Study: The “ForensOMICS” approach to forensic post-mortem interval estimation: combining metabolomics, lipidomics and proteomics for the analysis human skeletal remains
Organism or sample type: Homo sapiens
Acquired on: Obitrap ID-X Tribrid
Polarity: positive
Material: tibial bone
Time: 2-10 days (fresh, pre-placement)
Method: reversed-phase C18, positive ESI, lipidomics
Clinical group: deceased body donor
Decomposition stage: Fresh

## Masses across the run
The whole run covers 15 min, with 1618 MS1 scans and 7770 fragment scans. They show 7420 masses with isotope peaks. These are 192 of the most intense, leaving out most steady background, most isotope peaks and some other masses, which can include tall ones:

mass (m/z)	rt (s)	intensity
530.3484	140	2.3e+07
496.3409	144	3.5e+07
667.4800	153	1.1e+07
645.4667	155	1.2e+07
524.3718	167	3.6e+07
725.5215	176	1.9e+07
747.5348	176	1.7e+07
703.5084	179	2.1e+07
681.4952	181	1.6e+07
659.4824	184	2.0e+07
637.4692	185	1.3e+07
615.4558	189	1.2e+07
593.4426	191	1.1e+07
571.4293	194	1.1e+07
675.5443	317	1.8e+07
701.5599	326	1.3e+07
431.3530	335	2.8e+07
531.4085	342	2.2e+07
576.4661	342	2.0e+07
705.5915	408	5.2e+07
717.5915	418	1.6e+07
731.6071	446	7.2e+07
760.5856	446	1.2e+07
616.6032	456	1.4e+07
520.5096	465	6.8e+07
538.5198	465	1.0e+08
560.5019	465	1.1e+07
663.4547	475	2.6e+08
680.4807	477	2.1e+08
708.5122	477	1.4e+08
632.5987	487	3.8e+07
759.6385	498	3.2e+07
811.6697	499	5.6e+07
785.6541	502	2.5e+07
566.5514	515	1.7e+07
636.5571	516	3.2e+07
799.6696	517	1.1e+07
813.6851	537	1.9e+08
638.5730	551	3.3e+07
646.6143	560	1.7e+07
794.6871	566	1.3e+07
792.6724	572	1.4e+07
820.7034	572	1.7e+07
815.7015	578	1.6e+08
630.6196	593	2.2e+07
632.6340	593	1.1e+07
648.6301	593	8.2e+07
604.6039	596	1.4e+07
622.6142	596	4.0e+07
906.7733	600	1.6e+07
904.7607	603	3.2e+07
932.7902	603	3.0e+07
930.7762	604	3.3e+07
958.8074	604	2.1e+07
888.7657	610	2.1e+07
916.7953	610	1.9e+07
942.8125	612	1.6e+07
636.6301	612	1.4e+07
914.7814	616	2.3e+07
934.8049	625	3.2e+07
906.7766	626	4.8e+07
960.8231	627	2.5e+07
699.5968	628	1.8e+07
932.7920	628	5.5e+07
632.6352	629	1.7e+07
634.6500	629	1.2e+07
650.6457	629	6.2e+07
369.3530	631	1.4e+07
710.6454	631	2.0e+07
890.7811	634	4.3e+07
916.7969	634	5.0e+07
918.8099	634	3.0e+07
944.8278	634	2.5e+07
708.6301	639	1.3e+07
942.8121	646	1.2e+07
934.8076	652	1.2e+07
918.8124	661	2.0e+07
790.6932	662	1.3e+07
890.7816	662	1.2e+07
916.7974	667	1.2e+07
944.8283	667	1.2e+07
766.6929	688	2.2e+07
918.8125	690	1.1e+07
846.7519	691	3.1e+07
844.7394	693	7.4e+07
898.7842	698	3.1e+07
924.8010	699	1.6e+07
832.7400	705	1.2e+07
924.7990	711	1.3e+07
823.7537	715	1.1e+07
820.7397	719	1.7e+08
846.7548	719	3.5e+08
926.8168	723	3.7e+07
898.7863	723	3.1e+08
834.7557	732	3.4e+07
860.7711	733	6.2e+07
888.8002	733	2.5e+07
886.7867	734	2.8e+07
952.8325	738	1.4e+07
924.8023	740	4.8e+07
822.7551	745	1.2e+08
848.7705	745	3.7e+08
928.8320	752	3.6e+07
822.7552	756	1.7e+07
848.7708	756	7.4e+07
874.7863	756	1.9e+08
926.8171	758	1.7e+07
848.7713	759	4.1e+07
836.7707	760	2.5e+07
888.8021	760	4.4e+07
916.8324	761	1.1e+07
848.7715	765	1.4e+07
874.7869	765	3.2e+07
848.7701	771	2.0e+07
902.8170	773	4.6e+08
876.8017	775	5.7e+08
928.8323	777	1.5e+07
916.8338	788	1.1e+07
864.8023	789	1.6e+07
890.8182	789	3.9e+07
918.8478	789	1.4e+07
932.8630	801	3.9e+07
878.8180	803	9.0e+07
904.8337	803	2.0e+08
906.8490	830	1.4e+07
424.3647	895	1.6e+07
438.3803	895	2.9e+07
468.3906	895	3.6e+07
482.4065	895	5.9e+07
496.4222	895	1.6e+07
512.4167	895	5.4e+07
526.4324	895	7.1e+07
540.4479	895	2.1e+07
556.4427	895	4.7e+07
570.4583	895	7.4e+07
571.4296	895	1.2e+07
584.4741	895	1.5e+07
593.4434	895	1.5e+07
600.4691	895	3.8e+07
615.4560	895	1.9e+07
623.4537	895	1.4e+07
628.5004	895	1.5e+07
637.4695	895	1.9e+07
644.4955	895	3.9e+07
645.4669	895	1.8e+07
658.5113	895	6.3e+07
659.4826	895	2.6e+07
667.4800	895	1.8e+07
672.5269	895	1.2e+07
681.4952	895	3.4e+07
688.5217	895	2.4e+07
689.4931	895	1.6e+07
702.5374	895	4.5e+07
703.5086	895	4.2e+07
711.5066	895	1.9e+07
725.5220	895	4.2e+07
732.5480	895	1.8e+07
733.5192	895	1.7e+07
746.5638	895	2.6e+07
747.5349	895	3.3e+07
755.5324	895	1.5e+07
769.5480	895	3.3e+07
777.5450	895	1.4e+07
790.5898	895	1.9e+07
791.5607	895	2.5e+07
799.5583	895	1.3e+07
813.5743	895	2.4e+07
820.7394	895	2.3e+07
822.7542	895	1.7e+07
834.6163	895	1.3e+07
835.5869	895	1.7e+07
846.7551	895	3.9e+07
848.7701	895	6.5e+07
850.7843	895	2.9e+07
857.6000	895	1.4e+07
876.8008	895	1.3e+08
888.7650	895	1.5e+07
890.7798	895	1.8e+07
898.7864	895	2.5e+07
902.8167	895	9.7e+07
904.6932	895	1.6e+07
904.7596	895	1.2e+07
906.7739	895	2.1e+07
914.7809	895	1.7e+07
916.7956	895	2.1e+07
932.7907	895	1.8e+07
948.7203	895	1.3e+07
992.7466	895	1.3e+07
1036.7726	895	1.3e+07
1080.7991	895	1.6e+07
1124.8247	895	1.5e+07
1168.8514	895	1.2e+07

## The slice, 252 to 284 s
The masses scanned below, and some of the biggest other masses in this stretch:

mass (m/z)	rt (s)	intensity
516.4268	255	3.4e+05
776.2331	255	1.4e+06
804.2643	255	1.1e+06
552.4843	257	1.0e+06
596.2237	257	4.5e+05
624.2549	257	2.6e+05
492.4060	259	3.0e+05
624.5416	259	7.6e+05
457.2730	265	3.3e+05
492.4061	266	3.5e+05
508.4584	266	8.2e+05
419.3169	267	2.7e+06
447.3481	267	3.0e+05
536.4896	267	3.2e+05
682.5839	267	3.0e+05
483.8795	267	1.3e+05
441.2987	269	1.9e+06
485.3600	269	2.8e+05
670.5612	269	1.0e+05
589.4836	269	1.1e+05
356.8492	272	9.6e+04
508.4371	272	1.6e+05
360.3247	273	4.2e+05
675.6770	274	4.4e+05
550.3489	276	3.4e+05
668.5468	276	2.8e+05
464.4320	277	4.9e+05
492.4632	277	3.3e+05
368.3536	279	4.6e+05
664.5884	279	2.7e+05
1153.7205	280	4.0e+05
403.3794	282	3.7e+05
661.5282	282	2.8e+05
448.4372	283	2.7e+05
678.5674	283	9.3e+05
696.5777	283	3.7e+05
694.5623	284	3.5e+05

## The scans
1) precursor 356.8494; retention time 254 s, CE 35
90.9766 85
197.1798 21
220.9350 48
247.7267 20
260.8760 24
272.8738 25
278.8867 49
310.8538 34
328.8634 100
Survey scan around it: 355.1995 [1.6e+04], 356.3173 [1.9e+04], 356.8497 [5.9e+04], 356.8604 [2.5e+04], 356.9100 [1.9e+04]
Reads as inorganic or metal-containing ion. The spectrum may be mixed.

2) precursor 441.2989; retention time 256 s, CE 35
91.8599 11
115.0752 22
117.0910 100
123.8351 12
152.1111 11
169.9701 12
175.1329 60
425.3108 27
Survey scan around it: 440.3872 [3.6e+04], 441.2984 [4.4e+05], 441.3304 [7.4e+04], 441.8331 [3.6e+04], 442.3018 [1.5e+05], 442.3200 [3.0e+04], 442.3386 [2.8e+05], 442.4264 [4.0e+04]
Ion formula probably C26H42NaO4+. A better scan would help confirm this.
Peak formulas, by exact mass: 115.0752 C6H11O2+; 117.0910 C6H13O2+; 175.1329 C9H19O3+
Possible structures for C26H42O4 [M+Na]+ (probability): Diisononyl phthalate, CC(C)CCCCCCOC(=O)c1ccccc1C(=O)OCCCCCCC(C)C: 0.14; Bis(3,5,5-trimethylhexyl) phthalate, CC(CCOC(=O)c1ccccc1C(=O)OCCC(C)CC(C)(C)C)CC(C)(C)C: 0.03; not listed: 0.83

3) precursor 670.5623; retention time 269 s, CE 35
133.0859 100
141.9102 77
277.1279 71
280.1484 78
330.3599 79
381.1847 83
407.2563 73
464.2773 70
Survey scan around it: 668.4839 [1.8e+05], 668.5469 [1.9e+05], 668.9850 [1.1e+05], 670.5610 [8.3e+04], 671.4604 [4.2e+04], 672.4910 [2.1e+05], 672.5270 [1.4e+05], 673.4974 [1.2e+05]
Ion formula probably C39H76NO7+. Much of the strong signal is not assigned to this ion.

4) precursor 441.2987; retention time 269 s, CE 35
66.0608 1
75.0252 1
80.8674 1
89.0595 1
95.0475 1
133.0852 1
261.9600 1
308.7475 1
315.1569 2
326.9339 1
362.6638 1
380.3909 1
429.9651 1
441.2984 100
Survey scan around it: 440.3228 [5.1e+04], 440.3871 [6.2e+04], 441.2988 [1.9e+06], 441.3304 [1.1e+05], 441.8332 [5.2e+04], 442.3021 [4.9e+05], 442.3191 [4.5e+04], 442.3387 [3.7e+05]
Ion formula C26H42NaO4+; adduct and structure open. A better scan would help confirm this.

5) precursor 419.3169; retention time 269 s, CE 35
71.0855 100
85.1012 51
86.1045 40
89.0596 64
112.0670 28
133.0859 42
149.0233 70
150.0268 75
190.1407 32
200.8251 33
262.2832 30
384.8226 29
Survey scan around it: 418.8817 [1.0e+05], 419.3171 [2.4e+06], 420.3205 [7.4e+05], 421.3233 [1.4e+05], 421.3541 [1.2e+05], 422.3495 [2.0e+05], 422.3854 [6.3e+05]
This mass peaks at the same time as that of scan 2, and together they fit one molecule, C26H42O4, as [M+Na]+ there and [M+H]+ here. That would make the ion C26H43O4+.
Peak formulas, by exact mass: 71.0855 C5H11+; 85.1012 C6H13+; 149.0233 C8H5O3+
Possible structures for C26H42O4 [M+H]+ (probability): Diisononyl phthalate, CC(C)CCCCCCOC(=O)c1ccccc1C(=O)OCCCCCCC(C)C: 0.09; Octyl decyl phthalate, CCCCCCCCCCOC(=O)c1ccccc1C(=O)OCCCCCCCC: 0.05; Maxacalcitol, C=C1C(=CC=C2CCCC3(C)C2CCC3C(C)OCCC(C)(C)O)CC(O)CC1O: 0.04; not listed: 0.82

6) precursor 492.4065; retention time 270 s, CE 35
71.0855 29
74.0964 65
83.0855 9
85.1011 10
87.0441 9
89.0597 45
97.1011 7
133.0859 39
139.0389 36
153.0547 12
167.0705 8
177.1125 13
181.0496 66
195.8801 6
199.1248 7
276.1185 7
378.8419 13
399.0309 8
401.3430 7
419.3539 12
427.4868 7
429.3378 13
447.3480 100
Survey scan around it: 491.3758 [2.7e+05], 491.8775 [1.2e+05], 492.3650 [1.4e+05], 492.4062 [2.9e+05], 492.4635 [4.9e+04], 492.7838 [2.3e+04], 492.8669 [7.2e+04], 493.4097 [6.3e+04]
Mass differences fit C2H7N to 447.3480. Low-mass fragments fit 167.0705 C9H11O3+, 153.0547 C8H9O3+, 139.0389 C7H7O3+, 97.1011 C7H13+, 89.0597 C4H9O2+, 87.0441 C4H7O2+, 85.1011 C6H13+, 83.0855 C6H11+, 74.0964 C4H12N+, 71.0855 C5H11+. No confident formula. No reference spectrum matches. The spectrum may be mixed.

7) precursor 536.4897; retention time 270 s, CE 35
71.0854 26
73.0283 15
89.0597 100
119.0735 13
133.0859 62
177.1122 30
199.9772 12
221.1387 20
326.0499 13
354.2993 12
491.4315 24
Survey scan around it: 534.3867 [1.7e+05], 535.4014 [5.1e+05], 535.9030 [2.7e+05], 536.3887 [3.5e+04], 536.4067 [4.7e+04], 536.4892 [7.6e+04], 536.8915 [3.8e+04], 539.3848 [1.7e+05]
Likely formula C30H62O6 ([M+NH4]+, ion C30H66NO6+). The spectrum may be mixed.
Peak formulas, by exact mass: 71.0854 C5H11+; 73.0283 C3H5O2+; 491.4315 C28H59O6+ (loss of C2H7N)
Possible structures for C30H62O6 [M+NH4]+ (probability): CCCCCCCCCCCCCCCCCCCCOCCOCCOCCOCCOCCO (in silico): 0.20; not listed: 0.80

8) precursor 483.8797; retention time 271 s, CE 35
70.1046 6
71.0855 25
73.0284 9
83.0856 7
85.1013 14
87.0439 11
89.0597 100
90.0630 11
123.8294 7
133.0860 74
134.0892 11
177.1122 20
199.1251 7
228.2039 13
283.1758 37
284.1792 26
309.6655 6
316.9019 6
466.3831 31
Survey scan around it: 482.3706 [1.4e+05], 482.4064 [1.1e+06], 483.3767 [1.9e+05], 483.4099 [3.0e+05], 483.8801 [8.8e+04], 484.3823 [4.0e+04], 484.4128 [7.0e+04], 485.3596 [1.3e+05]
Low-mass fragments fit 89.0597 C4H9O2+, 87.0439 C4H7O2+, 85.1013 C6H13+, 83.0856 C6H11+, 73.0284 C3H5O2+, 71.0855 C5H11+. No confident formula. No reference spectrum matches. The spectrum may be mixed.

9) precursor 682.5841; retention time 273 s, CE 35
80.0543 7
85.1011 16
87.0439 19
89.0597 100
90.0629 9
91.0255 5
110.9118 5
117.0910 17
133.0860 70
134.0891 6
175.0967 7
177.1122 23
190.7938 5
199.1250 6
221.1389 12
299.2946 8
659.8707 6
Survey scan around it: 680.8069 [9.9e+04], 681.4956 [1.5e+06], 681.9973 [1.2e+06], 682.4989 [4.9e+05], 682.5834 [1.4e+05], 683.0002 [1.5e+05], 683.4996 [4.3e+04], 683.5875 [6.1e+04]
Likely formula C37H76O9 ([M+NH4]+, ion C37H80NO9+). The spectrum may be mixed.
Peak formulas, by exact mass: 85.1011 C6H13+; 87.0439 C4H7O2+; 117.0910 C6H13O2+; 175.0967 C8H15O4+; 299.2946 C19H39O2+
Possible structures for C37H76O9 [M+NH4]+ (probability): CCCCCCCCCCCCCCCCCCOCC(C)OCC(C)OCC(C)OCCOCCOCCOCCOCCO (in silico): 0.06; CCCCCCCCCCCCCCCOCCOCCOCCOCCOCCOCCOCCOCCOCCCCCC: 0.04; CCCCCCCCCCCCCCCCCCCCCOCCOCCOCCOCCOCCOCCOCCOCCO (in silico): 0.04; CCCCCCCCCCCCCCCCCCCOCC(C)OCC(C)OCCOCCOCCOCCOCCOCCO (in silico): 0.03; not listed: 0.83

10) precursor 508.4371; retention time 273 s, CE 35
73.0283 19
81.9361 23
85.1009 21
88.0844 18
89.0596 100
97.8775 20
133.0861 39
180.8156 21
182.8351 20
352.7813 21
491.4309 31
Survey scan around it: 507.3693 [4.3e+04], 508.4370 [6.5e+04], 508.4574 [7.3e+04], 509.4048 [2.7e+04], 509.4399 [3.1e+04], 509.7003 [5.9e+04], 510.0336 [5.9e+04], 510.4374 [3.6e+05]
Low-mass fragments fit 89.0596 C4H9O2+, 85.1009 C6H13+, 73.0283 C3H5O2+. No confident formula. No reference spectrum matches. The spectrum may be mixed.

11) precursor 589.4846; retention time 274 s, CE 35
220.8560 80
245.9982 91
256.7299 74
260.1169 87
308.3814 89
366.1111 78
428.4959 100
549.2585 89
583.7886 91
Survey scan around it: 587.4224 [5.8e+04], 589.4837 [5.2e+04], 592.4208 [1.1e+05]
Ion formula C37H65O5+; adduct and structure open. A better scan would help confirm this. Much of the strong signal is not assigned to this ion.

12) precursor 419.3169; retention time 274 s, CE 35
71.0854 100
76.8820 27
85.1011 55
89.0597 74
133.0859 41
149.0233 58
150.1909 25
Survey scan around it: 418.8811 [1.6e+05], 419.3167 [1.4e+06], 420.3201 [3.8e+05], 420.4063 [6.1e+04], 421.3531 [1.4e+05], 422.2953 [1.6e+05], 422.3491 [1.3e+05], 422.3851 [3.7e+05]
This mass peaks at the same time as that of scan 2, and together they fit one molecule, C26H42O4, as [M+Na]+ there and [M+H]+ here. That would make the ion C26H43O4+.
Peak formulas, by exact mass: 71.0854 C5H11+; 85.1011 C6H13+; 149.0233 C8H5O3+
Possible structures for C26H42O4 [M+H]+ (probability): Diisononyl phthalate, CC(C)CCCCCCOC(=O)c1ccccc1C(=O)OCCCCCCC(C)C: 0.14; Octyl decyl phthalate, CCCCCCCCCCOC(=O)c1ccccc1C(=O)OCCCCCCCC: 0.04; CC(C)CCCCCCCCCCCOC(=O)c1ccccc1C(=O)OCC(C)C: 0.03; bis(2-ethylheptyl) benzene-1,2-dicarboxylate, CCCCCC(CC)COC(=O)c1ccccc1C(=O)OCC(CC)CCCCC: 0.03; not listed: 0.76

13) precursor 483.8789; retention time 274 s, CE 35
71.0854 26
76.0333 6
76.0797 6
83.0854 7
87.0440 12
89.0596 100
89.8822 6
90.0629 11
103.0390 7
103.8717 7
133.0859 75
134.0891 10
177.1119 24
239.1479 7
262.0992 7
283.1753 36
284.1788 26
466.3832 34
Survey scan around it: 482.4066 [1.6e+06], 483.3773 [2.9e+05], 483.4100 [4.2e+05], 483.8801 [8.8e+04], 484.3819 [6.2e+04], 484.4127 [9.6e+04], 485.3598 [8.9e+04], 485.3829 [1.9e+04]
Low-mass fragments fit 103.0390 C4H7O3+, 89.0596 C4H9O2+, 87.0440 C4H7O2+, 83.0854 C6H11+, 71.0854 C5H11+. No confident formula. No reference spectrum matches. The spectrum may be mixed.

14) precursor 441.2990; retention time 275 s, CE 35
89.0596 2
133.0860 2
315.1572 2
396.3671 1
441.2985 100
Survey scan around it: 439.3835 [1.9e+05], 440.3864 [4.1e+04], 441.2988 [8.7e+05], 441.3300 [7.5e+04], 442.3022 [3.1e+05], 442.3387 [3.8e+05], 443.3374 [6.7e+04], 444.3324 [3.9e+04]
Ion formula probably C26H42NaO4+. A better scan would help confirm this.
Peak formulas, by exact mass: 315.1572 C17H24NaO4+ (loss of C9H18); 441.2985 C26H42NaO4+ (precursor)

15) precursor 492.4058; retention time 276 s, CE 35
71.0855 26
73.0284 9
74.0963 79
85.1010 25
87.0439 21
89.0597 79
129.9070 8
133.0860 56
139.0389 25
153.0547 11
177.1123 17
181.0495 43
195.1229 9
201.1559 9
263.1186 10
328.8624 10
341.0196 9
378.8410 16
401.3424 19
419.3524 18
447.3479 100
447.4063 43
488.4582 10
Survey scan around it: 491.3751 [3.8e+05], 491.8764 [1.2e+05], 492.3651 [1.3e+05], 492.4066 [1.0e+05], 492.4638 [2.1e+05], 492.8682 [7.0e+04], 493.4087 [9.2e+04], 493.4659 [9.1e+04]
Mass differences fit C2H7N to 447.3479. Low-mass fragments fit 153.0547 C8H9O3+, 139.0389 C7H7O3+, 89.0597 C4H9O2+, 87.0439 C4H7O2+, 85.1010 C6H13+, 74.0963 C4H12N+, 73.0284 C3H5O2+, 71.0855 C5H11+. No confident formula. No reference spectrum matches. The spectrum may be mixed.

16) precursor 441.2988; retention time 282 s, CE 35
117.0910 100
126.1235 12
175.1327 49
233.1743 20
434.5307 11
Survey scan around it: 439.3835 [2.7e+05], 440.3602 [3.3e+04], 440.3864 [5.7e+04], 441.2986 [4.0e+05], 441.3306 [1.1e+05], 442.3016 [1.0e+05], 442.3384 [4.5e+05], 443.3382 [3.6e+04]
Ion formula probably C26H42NaO4+. A better scan would help confirm this.
Peak formulas, by exact mass: 117.0910 C6H13O2+; 175.1327 C9H19O3+; 233.1743 C12H25O4+
Possible structures for C26H42O4 [M+Na]+ (probability): Diisononyl phthalate, CC(C)CCCCCCOC(=O)c1ccccc1C(=O)OCCCCCCC(C)C: 0.35; bis(2-ethylheptyl) benzene-1,2-dicarboxylate, CCCCCC(CC)COC(=O)c1ccccc1C(=O)OCC(CC)CCCCC: 0.03; Bis(3,5,5-trimethylhexyl) phthalate, CC(CCOC(=O)c1ccccc1C(=O)OCCC(C)CC(C)(C)C)CC(C)(C)C: 0.03; not listed: 0.59

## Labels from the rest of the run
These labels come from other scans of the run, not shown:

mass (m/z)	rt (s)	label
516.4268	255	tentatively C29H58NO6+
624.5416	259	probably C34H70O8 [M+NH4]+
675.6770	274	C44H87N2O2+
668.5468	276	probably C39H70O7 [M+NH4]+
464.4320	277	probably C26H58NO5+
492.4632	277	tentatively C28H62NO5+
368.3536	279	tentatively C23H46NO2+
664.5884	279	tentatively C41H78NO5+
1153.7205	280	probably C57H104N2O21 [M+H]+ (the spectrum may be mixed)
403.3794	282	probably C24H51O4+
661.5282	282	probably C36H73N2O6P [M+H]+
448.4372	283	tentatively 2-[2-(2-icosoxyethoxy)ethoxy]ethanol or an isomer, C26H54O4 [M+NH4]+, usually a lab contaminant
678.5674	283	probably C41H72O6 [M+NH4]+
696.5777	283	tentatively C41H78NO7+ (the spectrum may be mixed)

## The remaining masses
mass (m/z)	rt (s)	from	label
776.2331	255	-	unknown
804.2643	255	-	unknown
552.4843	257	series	probably a PEG-type polymer or detergent, one of a series with steps of C2H4O
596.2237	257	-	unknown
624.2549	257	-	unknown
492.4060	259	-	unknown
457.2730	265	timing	probably [M+K]+ of the molecule that gives 419.3169 (tentatively C26H42O4)
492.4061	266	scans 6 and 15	unknown
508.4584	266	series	probably a PEG-type polymer or detergent, one of a series with steps of C2H4O
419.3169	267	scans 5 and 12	tentatively C26H43O4+, which with 441.2987 and 457.2730 fits [M+H]+ of C26H42O4
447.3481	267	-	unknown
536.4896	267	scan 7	probably C30H62O6 [M+NH4]+ (the spectrum may be mixed)
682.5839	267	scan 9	probably C37H76O9 [M+NH4]+ (the spectrum may be mixed)
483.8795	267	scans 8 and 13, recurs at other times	unknown (perhaps background, or a peak's tail)
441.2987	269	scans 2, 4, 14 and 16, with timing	probably [M+Na]+ of the molecule that gives 419.3169 (tentatively C26H42O4)
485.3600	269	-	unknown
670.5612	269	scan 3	tentatively C39H76NO7+ (the spectrum may be mixed)
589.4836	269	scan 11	probably C37H65O5+ (the spectrum may be mixed)
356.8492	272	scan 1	probably an inorganic or metal-containing ion
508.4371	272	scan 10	unknown
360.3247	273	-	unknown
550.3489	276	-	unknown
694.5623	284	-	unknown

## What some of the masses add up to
- At 267 s, 3 masses probably come from one molecule, C26H42O4: 419.3169 [M+H]+, 441.2987 [M+Na]+ and 457.2730 [M+K]+.